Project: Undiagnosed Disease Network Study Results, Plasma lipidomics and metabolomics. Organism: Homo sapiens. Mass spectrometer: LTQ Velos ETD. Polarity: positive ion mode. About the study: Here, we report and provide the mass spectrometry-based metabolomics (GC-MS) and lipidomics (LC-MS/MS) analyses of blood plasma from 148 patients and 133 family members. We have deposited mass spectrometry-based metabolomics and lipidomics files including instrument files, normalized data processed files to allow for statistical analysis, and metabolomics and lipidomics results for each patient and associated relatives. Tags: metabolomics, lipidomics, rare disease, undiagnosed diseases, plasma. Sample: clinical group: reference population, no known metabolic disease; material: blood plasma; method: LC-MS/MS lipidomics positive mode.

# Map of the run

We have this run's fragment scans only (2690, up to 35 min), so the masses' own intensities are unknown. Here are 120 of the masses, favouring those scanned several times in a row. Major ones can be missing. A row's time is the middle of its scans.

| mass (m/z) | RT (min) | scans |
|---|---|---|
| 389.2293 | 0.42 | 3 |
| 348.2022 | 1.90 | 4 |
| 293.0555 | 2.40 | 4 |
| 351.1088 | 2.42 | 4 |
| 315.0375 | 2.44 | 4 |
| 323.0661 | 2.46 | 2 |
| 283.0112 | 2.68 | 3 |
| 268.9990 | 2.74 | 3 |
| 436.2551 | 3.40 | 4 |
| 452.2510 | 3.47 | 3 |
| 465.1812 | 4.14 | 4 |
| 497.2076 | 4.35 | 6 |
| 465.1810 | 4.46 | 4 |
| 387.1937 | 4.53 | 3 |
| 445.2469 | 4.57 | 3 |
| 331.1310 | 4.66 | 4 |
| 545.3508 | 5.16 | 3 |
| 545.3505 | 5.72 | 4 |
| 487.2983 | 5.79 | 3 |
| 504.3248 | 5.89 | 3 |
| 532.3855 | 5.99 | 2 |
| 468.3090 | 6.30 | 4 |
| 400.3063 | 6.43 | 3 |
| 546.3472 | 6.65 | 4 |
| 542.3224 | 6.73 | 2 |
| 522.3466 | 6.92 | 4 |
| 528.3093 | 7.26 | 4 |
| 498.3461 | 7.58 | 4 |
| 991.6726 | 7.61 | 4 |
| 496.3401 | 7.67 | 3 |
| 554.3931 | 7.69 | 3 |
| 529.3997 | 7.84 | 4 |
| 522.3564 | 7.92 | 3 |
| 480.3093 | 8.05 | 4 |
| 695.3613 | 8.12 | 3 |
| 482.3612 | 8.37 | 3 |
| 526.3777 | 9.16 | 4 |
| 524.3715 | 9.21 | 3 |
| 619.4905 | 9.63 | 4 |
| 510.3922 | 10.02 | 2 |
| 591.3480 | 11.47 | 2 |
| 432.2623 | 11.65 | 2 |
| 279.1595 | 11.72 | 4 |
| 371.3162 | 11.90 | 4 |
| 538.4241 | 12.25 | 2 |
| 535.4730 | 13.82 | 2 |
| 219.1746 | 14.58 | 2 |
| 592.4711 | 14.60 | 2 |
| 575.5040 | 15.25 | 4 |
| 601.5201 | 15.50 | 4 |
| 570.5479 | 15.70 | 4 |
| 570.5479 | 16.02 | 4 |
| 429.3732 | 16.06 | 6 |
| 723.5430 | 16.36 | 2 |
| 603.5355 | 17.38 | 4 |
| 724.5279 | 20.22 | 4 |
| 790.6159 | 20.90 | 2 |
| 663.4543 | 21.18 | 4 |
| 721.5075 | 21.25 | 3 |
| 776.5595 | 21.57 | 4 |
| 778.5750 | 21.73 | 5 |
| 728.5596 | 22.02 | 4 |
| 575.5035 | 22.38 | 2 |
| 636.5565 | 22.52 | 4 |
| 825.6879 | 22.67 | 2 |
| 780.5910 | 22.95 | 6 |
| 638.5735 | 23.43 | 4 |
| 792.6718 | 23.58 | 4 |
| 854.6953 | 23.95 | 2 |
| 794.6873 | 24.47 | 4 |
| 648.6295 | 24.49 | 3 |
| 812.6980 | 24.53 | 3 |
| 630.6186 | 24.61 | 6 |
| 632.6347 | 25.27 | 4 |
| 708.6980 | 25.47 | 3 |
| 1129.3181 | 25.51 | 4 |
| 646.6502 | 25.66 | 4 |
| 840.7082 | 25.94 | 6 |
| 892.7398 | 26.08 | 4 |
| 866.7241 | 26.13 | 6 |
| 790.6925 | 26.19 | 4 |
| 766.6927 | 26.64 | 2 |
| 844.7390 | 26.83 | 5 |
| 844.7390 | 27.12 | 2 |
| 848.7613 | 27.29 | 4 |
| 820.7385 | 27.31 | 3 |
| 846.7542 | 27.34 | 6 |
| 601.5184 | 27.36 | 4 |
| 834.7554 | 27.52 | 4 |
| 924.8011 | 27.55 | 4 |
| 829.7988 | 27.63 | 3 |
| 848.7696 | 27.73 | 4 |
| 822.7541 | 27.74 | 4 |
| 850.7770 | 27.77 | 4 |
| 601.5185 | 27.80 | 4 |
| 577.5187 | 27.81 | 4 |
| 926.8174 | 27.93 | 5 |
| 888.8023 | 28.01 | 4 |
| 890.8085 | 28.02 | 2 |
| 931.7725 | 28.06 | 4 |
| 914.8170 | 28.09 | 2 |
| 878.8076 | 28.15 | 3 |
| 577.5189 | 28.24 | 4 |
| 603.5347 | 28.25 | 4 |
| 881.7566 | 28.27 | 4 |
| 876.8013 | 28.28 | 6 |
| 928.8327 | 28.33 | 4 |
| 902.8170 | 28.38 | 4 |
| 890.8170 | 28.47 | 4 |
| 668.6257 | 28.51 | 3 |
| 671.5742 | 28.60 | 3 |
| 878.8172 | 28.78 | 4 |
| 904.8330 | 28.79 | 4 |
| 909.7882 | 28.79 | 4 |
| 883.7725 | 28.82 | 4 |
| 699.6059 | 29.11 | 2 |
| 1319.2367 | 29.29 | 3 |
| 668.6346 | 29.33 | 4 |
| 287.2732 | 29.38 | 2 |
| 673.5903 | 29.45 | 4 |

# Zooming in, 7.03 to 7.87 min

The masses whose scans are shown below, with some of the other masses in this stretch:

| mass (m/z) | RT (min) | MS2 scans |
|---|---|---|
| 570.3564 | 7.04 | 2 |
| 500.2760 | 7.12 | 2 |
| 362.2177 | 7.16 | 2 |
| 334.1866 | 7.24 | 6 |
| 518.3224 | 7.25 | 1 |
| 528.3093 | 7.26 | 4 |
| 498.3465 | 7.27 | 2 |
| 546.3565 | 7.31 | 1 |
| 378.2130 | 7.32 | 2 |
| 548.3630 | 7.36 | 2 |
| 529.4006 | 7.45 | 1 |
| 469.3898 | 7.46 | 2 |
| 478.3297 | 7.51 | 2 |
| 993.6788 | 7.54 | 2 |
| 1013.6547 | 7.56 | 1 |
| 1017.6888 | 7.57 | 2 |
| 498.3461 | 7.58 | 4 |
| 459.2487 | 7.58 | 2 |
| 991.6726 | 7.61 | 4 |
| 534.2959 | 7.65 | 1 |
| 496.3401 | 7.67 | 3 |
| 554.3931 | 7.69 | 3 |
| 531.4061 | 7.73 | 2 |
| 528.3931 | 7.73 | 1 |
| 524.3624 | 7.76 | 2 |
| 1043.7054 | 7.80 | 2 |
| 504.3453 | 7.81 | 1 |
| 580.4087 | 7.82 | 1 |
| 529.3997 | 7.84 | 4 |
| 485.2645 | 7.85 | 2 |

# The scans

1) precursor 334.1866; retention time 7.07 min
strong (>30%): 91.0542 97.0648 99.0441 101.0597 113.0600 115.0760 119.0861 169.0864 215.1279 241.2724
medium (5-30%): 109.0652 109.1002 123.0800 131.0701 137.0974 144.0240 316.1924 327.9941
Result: C15H28NO7+; most likely C15H24O7 as [M+NH4]+. No structure assigned. A better scan would help confirm this.
Peak assignments:
- 91.0542 C7H7+
- 97.0648 C6H9O+
- 99.0441 C5H7O2+
- 101.0597 C5H9O2+
- 109.0652 C7H9O+
- 113.0600 C6H9O2+
- 115.0760 C6H11O2+
- 119.0861 C9H11+
- 123.0800 C8H11O+
- 131.0701 C6H11O3+
- 169.0864 C9H13O3+
- 215.1279 C11H19O4+

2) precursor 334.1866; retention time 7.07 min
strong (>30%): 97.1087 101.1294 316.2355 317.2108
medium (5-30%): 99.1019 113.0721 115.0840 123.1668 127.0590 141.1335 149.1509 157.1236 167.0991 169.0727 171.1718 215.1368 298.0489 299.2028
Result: Ion formula C15H28NO7+; adduct and structure open. A better scan would help confirm this. Much of the strong signal is not assigned to this ion.

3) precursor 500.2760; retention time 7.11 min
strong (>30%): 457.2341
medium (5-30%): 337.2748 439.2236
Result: Tentatively the lipid LPE 18:2 (C23H44NO7P, [M+Na]+).
Peak assignments:
- 337.2748 C21H37O3+
- 439.2236 C21H37NaO6P+ (loss of C2H7NO)
- 457.2341 C21H39NaO7P+ (loss of C2H5N)

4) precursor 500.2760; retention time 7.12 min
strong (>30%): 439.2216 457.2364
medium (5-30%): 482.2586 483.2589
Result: Ion formula C23H44NNaO7P+; adduct and structure open. A better scan would help confirm this.

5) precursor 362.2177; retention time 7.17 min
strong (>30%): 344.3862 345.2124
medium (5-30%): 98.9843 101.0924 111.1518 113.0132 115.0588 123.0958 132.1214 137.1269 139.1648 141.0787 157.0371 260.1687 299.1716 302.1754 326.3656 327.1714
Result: Ion formula C17H32NO7+; adduct and structure open. A better scan would help confirm this.

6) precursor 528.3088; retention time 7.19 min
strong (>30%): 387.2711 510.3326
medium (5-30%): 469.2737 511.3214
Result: Ion formula C27H47NO7P+; adduct and structure open. A better scan would help confirm this. Much of the strong signal is not assigned to this ion.

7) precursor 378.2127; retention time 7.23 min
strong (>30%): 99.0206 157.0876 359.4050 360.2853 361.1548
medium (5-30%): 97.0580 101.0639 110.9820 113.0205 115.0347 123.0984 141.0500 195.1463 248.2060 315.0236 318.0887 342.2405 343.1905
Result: No confident match or formula.

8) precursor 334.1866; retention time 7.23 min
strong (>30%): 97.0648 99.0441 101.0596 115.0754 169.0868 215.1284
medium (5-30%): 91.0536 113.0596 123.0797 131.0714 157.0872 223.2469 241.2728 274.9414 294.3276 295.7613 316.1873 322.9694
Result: C15H28NO7+; most likely C15H24O7 as [M+NH4]+. No structure assigned. A better scan would help confirm this.
Peak assignments:
- 91.0536 C7H7+
- 97.0648 C6H9O+
- 99.0441 C5H7O2+
- 101.0596 C5H9O2+
- 113.0596 C6H9O2+
- 115.0754 C6H11O2+
- 123.0797 C8H11O+
- 131.0714 C6H11O3+
- 157.0872 C8H13O3+
- 169.0868 C9H13O3+
- 215.1284 C11H19O4+

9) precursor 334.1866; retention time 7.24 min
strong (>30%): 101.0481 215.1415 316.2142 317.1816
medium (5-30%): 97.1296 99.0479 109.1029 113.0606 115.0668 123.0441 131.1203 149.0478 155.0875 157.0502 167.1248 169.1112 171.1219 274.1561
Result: Ion formula C15H28NO7+; adduct and structure open. A better scan would help confirm this.

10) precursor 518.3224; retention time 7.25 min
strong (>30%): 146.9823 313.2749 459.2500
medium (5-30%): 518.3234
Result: Tentatively the lipid LPC 16:0 (C24H50NO7P, [M+Na]+).
Peak assignments:
- 146.9823 C2H5NaO4P+
- 313.2749 C19H37O3+
- 459.2500 C21H41NaO7P+ (loss of C3H9N)
- 518.3234 C24H50NNaO7P+ (precursor)

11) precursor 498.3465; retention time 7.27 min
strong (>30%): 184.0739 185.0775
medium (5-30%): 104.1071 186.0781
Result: Ion formula probably C24H51NO7P+. The selected precursor is its M+2 isotope peak.

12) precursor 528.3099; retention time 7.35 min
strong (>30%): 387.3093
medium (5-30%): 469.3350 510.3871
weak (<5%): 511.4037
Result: Ion formula C27H47NO7P+; adduct and structure open. A better scan would help confirm this.

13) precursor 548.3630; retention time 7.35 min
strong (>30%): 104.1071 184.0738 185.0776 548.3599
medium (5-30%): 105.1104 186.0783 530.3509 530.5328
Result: Tentatively the lipid LPC 20:3 (C28H52NO7P, [M+H]+). The selected precursor is its M+2 isotope peak.

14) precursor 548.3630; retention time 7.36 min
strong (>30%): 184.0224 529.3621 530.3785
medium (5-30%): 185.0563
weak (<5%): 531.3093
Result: Ion formula probably C28H53NO7P+. The selected precursor is its M+2 isotope peak.

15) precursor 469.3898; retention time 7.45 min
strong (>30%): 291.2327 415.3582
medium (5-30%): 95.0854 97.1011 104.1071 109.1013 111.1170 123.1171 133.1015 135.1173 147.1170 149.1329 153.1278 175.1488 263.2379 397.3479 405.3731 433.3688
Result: Ion formula probably C28H53O5+.
Peak assignments:
- 95.0854 C7H11+
- 97.1011 C7H13+
- 109.1013 C8H13+
- 111.1170 C8H15+
- 123.1171 C9H15+
- 133.1015 C10H13+
- 135.1173 C10H15+
- 147.1170 C11H15+
- 149.1329 C11H17+
- 153.1278 C10H17O+
- 175.1488 C13H19+
- 263.2379 C18H31O+
- 397.3479 C28H45O+
- 405.3731 C27H49O2+ (loss of CH2O2 + H2O)
- 415.3582 C28H47O2+ (loss of 3 H2O)
- 433.3688 C28H49O3+ (loss of 2 H2O)

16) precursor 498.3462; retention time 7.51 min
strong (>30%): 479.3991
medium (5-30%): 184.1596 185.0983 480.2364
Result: Ion formula probably C24H51NO7P+. The selected precursor is its M+2 isotope peak.

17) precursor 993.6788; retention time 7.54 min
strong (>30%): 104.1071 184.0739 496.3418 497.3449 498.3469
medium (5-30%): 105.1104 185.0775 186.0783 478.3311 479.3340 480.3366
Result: Ion formula probably C48H101N2O14P2+. The selected precursor is its M+2 isotope peak.

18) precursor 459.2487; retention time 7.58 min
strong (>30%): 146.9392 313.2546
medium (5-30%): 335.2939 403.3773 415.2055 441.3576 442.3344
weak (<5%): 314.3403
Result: Ion formula probably C21H41NaO7P+. A better scan would help confirm this.

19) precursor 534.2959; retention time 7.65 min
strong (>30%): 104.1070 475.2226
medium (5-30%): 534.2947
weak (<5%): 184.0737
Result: Tentatively the lipid LPC 16:0 (C24H50NO7P, [M+K]+).
Peak assignments:
- 104.1070 C5H14NO+
- 475.2226 C21H41KO7P+ (loss of C3H9N)
- 534.2947 C24H50KNO7P+ (precursor)

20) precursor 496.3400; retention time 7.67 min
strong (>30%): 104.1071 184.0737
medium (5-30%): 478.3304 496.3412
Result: Elutes with scan 19, and the two masses fit one molecule, C24H50NO7P, as [M+K]+ there and [M+H]+ here. [M+H]+ of LPC 16:0, C24H50NO7P (rule-based lipid annotation). Branching and the place of the chain on the backbone are not determined.
Peak assignments:
- 104.1071 C5H14NO+
- 184.0737 C5H15NO4P+
- 478.3304 C24H49NO6P+ (loss of H2O)
- 496.3412 C24H51NO7P+ (precursor)

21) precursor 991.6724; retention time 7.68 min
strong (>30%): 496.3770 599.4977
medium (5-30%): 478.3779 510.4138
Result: Elutes with scan 20, and together they fit one molecule, C24H50NO7P, as [M+H]+ there and [2M+H]+ here. The ion is then C48H101N2O14P2+.
Peak assignments:
- 496.3770 C25H55NO6P+
- 599.4977 C34H67N2O6+

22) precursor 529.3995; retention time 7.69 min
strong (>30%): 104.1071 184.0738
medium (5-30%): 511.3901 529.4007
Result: Neutral losses: H2O to 511.3901. Small ions: 104.1071 C5H14NO+. Ranked ion formulas (unconfirmed): C25H58N2O7P+, score 0.16.

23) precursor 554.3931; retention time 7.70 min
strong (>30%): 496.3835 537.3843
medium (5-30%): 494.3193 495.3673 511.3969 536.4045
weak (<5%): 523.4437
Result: Ion formula probably C26H57N3O7P+. A better scan would help confirm this.

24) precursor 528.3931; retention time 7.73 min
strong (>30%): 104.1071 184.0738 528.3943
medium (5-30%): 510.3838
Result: Neutral losses: H2O to 510.3838. Small ions: 104.1071 C5H14NO+. Ranked ion formulas (unconfirmed): C28H55N3O4P+, score 0.18.

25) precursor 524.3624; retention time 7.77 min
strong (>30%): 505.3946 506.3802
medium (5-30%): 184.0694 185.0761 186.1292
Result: Ion formula C26H53NO7P+; adduct and structure open. The selected precursor is its M+2 isotope peak.

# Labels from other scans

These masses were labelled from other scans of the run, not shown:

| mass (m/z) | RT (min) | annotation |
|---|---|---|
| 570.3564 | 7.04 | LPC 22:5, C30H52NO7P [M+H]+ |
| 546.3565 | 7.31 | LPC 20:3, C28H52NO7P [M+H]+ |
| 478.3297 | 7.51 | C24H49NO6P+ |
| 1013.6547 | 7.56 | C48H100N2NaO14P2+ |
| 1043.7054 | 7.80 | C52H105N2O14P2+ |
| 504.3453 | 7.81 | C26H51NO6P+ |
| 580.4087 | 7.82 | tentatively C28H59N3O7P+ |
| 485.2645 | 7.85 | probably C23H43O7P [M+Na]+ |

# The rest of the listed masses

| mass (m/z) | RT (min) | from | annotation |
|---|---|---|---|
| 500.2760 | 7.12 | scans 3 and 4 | tentatively LPE 18:2, C23H44NO7P [M+Na]+ |
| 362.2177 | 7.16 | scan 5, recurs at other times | probably C17H32NO7+ (perhaps background, or a peak's tail) |
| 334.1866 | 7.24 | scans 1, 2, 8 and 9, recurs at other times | probably C15H24O7 [M+NH4]+ (perhaps background, or a peak's tail) |
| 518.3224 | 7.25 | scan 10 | tentatively LPC 16:0, C24H50NO7P [M+Na]+ |
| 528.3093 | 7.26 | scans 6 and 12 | probably C27H47NO7P+ (the spectrum may be mixed) |
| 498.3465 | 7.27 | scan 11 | perhaps an isotope peak of C24H51NO7P+ |
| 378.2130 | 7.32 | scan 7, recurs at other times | not assigned (perhaps background, or a peak's tail) |
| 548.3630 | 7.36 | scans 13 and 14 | perhaps an isotope peak of C28H53NO7P+ |
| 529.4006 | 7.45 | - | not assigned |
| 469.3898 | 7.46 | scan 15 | tentatively C28H53O5+ |
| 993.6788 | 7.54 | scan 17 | perhaps an isotope peak of C48H101N2O14P2+ |
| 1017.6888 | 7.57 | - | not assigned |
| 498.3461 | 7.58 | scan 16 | perhaps an isotope peak of C24H51NO7P+ |
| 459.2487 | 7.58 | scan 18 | tentatively C21H41NaO7P+ |
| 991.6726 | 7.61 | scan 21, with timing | probably [2M+H]+ of the molecule that gives 496.3401 (LPC 16:0) |
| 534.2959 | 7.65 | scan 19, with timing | probably [M+K]+ of the molecule that gives 496.3401 (LPC 16:0) |
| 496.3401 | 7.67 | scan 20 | LPC 16:0, C24H50NO7P [M+H]+ |
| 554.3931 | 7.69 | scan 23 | tentatively C26H57N3O7P+ |
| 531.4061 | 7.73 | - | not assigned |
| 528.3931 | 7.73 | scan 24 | not assigned |
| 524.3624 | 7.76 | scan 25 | perhaps an isotope peak of C26H53NO7P+ |
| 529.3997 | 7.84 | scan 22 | not assigned |

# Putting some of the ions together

- At 7.67 min, 3 masses probably come from one molecule, LPC 16:0 (C24H50NO7P): 496.3401 [M+H]+, 534.2959 [M+K]+ and 991.6726 [2M+H]+.